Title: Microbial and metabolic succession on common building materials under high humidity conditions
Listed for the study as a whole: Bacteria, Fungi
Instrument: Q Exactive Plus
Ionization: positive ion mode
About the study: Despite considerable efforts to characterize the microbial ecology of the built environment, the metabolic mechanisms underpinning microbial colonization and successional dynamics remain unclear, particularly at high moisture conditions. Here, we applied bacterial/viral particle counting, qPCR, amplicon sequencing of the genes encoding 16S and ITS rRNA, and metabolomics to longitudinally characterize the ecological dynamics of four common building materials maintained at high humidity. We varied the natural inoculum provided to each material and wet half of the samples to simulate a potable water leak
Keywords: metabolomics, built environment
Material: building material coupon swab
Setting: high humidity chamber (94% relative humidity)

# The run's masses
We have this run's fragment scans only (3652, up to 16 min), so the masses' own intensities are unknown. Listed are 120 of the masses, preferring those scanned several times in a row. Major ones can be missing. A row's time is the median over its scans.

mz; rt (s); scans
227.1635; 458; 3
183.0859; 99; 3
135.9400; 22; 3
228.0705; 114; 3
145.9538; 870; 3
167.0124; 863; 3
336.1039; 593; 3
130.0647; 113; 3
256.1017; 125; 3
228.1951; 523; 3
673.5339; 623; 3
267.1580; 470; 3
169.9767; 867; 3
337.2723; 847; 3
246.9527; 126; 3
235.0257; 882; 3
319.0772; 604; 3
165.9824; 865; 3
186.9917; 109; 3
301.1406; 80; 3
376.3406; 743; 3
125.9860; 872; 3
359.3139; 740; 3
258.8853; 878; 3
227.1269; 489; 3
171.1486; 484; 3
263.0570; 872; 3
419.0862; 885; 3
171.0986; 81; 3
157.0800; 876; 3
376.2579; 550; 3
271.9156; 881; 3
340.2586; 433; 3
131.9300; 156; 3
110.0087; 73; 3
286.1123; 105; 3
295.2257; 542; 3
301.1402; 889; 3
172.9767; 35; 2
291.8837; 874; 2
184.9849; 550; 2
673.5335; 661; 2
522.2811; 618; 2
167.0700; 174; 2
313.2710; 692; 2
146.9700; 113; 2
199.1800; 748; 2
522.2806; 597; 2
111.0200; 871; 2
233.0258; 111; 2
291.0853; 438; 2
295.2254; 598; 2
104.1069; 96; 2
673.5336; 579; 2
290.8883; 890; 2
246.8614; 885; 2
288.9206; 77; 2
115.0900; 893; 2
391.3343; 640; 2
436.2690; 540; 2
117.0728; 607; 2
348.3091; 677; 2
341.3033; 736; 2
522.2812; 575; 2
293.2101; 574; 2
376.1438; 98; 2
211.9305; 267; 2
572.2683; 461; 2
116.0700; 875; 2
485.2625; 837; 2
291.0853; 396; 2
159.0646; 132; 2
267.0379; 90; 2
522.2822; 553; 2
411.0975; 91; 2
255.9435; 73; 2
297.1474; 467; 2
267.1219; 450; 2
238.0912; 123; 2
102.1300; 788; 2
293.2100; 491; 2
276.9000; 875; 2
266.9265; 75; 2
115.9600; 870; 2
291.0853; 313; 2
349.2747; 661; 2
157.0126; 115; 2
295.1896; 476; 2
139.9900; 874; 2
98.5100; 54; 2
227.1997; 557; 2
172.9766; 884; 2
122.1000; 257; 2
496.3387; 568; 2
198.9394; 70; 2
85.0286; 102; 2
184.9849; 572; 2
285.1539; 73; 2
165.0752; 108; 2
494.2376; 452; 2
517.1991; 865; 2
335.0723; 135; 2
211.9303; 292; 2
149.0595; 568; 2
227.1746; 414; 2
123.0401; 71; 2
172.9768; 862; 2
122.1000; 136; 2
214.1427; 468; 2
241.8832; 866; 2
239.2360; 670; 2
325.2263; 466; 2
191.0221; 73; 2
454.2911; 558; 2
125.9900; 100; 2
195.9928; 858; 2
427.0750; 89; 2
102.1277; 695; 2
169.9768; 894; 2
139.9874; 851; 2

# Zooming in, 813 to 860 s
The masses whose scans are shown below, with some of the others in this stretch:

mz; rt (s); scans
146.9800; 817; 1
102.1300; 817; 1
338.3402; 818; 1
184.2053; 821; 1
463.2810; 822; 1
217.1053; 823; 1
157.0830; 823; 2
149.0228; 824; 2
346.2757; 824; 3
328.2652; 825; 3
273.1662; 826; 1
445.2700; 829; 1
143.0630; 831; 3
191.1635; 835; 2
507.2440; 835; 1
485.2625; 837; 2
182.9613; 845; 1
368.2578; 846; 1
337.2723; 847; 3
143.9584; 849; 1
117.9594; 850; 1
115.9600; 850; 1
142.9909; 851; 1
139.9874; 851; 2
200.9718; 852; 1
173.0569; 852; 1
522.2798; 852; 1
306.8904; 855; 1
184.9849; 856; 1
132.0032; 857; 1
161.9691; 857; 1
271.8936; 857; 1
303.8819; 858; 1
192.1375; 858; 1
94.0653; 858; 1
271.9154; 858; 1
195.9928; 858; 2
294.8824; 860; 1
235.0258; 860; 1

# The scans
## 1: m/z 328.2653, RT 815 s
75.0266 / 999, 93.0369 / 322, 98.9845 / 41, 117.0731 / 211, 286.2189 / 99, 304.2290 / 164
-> Ranked ion formulas (unconfirmed): C19H38NOS+, score 0.32. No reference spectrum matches.

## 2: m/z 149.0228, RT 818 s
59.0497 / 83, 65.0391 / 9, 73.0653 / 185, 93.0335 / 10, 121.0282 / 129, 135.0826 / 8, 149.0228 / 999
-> Mass differences fit CO to 121.0282. Ion formula C8H5O3+; adduct and structure open.

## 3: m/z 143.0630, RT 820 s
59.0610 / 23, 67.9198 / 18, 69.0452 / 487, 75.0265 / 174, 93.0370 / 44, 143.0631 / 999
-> Best ion formula, uncertain: C6H11N2S+. A better scan would help confirm this. (p = 0.80).
Structure candidates for C6H10N2S [M+H]+, most likely first: 3-imidazol-1-ylpropane-1-thiol, SCCCn1ccnc1 (0.35); none of these (0.65)

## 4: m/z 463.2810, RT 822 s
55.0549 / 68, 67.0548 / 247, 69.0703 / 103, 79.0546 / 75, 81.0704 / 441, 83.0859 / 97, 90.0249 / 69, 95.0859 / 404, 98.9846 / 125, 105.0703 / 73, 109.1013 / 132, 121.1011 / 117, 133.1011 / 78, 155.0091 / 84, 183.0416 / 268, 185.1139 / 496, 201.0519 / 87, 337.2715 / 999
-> [M+H]+ of C23H43O7P; a weak lead is CCCCCC=CCC=CCCCCCCCC(=O)OCC(O)COP(=O)(O)OCC or something close to it. (p = 0.52). Class: Glycerophospholipids.
Structure candidates for C23H43O7P [M+H]+, most likely first: CCCCCC=CCC=CCCCCCCCC(=O)OCC(O)COP(=O)(O)OCC (0.30); CCCCCC=CCC=CCCCCCCCC(=O)OC(CO)COP(=O)(O)OCC (in silico) (0.03); none of these (0.67)

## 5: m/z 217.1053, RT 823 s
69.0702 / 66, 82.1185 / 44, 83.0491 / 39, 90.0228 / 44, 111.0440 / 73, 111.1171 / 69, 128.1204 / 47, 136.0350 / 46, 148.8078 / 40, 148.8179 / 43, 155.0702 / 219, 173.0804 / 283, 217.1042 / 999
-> Ranked ion formulas (unconfirmed): C10H17O5+, score 0.36. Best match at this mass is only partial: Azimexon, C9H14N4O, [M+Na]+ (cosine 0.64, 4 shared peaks).

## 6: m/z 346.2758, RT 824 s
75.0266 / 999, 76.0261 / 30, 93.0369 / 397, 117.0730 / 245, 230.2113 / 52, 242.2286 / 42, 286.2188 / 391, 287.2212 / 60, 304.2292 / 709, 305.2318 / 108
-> Mass differences fit C3H6 to 304.2292. Ranked ion formulas (unconfirmed): C19H40NO2S+, score 0.17. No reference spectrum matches.

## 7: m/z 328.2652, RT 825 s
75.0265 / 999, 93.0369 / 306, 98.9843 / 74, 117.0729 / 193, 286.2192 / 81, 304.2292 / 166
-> Ranked ion formulas (unconfirmed): C19H38NOS+, score 0.28. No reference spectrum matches.

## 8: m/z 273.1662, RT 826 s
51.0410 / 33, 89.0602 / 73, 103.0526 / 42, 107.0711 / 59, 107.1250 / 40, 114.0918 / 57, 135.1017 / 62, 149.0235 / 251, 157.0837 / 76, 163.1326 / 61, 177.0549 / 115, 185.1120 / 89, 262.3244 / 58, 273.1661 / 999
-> Small ions: 163.1326 C8H19O3+, 135.1017 C6H15O3+, 107.0711 C4H11O3+, 89.0602 C4H9O2+. Formula: undetermined. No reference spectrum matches.

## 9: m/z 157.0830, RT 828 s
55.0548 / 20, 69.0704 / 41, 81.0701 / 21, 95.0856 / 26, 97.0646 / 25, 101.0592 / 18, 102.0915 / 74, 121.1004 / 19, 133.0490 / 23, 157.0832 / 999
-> Ion formula C6H14NaO3+; adduct and structure open. Another ion of the same compound would help confirm this.

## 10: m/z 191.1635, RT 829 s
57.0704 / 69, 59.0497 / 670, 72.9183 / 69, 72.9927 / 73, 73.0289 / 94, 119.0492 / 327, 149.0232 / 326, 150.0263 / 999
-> Best ion formula, uncertain: C10H23O3+. Much of the strong signal is not assigned to this ion.

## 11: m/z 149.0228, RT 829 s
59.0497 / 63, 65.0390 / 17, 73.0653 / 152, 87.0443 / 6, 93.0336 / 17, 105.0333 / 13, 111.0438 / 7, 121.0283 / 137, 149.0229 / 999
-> Mass differences fit CO to 121.0283. Ion formula C8H5O3+; adduct and structure open.

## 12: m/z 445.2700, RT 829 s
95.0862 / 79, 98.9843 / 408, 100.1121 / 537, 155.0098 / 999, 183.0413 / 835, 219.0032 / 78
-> Small ions: 100.1121 C6H14N+, 95.0862 C7H11+. Formula: undetermined. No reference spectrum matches.

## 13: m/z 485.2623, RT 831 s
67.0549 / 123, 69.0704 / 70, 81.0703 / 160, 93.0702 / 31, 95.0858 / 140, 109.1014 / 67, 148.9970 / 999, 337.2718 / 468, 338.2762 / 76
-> [M+Na]+ of C23H43O7P; a weak lead is CCCCCC=CCC=CCCCCCCCC(=O)OCC(O)COP(=O)(O)OCC or something close to it. (p = 0.52). Class: Glycerophospholipids.
Structure candidates for C23H43O7P [M+Na]+, most likely first: CCCCCC=CCC=CCCCCCCCC(=O)OCC(O)COP(=O)(O)OCC (0.21); CCCCCC=CCC=CCCCCCCCC(=O)OCC(O)COP(=O)(OC)OC (in silico) (0.08); none of these (0.71)

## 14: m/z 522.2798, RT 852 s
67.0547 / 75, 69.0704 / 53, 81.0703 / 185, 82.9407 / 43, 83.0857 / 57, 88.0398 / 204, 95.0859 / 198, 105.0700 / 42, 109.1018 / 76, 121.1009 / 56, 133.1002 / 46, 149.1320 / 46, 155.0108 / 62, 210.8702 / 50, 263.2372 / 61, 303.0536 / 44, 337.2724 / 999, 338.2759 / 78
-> Likely the lipid LPS 18:2 (C24H44NO9P, [M+H]+). (p = 0.82)

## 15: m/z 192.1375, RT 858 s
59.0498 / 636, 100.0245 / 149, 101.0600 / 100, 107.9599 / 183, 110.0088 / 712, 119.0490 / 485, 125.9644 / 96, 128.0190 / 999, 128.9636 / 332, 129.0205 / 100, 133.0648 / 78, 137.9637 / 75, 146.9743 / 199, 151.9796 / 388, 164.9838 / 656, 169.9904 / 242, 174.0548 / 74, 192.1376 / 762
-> Ion formula C12H18NO+; adduct and structure open. A better scan would help confirm this. Much of the strong signal is not assigned to this ion.

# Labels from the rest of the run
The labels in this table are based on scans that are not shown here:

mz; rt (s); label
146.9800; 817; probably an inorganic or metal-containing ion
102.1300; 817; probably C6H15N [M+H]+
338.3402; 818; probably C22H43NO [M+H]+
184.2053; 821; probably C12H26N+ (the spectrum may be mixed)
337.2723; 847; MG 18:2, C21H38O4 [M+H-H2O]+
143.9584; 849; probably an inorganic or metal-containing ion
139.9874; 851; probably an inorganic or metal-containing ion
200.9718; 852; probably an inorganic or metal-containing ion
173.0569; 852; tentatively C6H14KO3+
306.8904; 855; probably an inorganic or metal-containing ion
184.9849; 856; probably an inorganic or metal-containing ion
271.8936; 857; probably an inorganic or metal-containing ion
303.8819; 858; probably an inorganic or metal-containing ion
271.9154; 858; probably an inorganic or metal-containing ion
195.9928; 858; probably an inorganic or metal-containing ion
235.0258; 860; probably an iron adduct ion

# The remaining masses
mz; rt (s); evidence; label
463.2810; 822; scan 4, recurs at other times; tentatively CCCCCC=CCC=CCCCCCCCC(=O)OCC(O)COP(=O)(O)OCC or an isomer, C23H43O7P [M+H]+ (perhaps background, or a peak's tail)
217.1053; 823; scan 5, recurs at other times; no label (perhaps background, or a peak's tail)
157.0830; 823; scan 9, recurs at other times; probably C6H14NaO3+ (perhaps background, or a peak's tail)
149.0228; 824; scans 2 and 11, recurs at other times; probably C8H5O3+ (perhaps background, or a peak's tail)
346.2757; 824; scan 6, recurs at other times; no label (perhaps background, or a peak's tail)
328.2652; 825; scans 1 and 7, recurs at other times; no label (perhaps background, or a peak's tail)
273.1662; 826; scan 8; no label
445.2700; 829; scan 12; no label
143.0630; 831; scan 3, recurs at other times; tentatively C6H11N2S+ (perhaps background, or a peak's tail)
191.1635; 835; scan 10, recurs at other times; tentatively C10H23O3+ (the spectrum may be mixed) (perhaps background, or a peak's tail)
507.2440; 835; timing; probably [M+2Na-H]+ of the molecule that gives 485.2625 (tentatively CCCCCC=CCC=CCCCCCCCC(=O)OCC(O)COP(=O)(O)OCC or an isomer)
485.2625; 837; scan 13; tentatively CCCCCC=CCC=CCCCCCCCC(=O)OCC(O)COP(=O)(O)OCC or an isomer, C23H43O7P [M+Na]+
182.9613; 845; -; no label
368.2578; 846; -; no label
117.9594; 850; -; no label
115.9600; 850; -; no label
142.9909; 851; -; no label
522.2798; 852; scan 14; likely LPS 18:2, C24H44NO9P [M+H]+
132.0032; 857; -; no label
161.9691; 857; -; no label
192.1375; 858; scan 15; probably C12H18NO+ (the spectrum may be mixed)
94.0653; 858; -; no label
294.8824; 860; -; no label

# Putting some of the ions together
- At 837 s, 2 masses probably come from one molecule, tentatively CCCCCC=CCC=CCCCCCCCC(=O)OCC(O)COP(=O)(O)OCC or an isomer (C23H43O7P): 485.2625 [M+Na]+ and 507.2440 [M+2Na-H]+.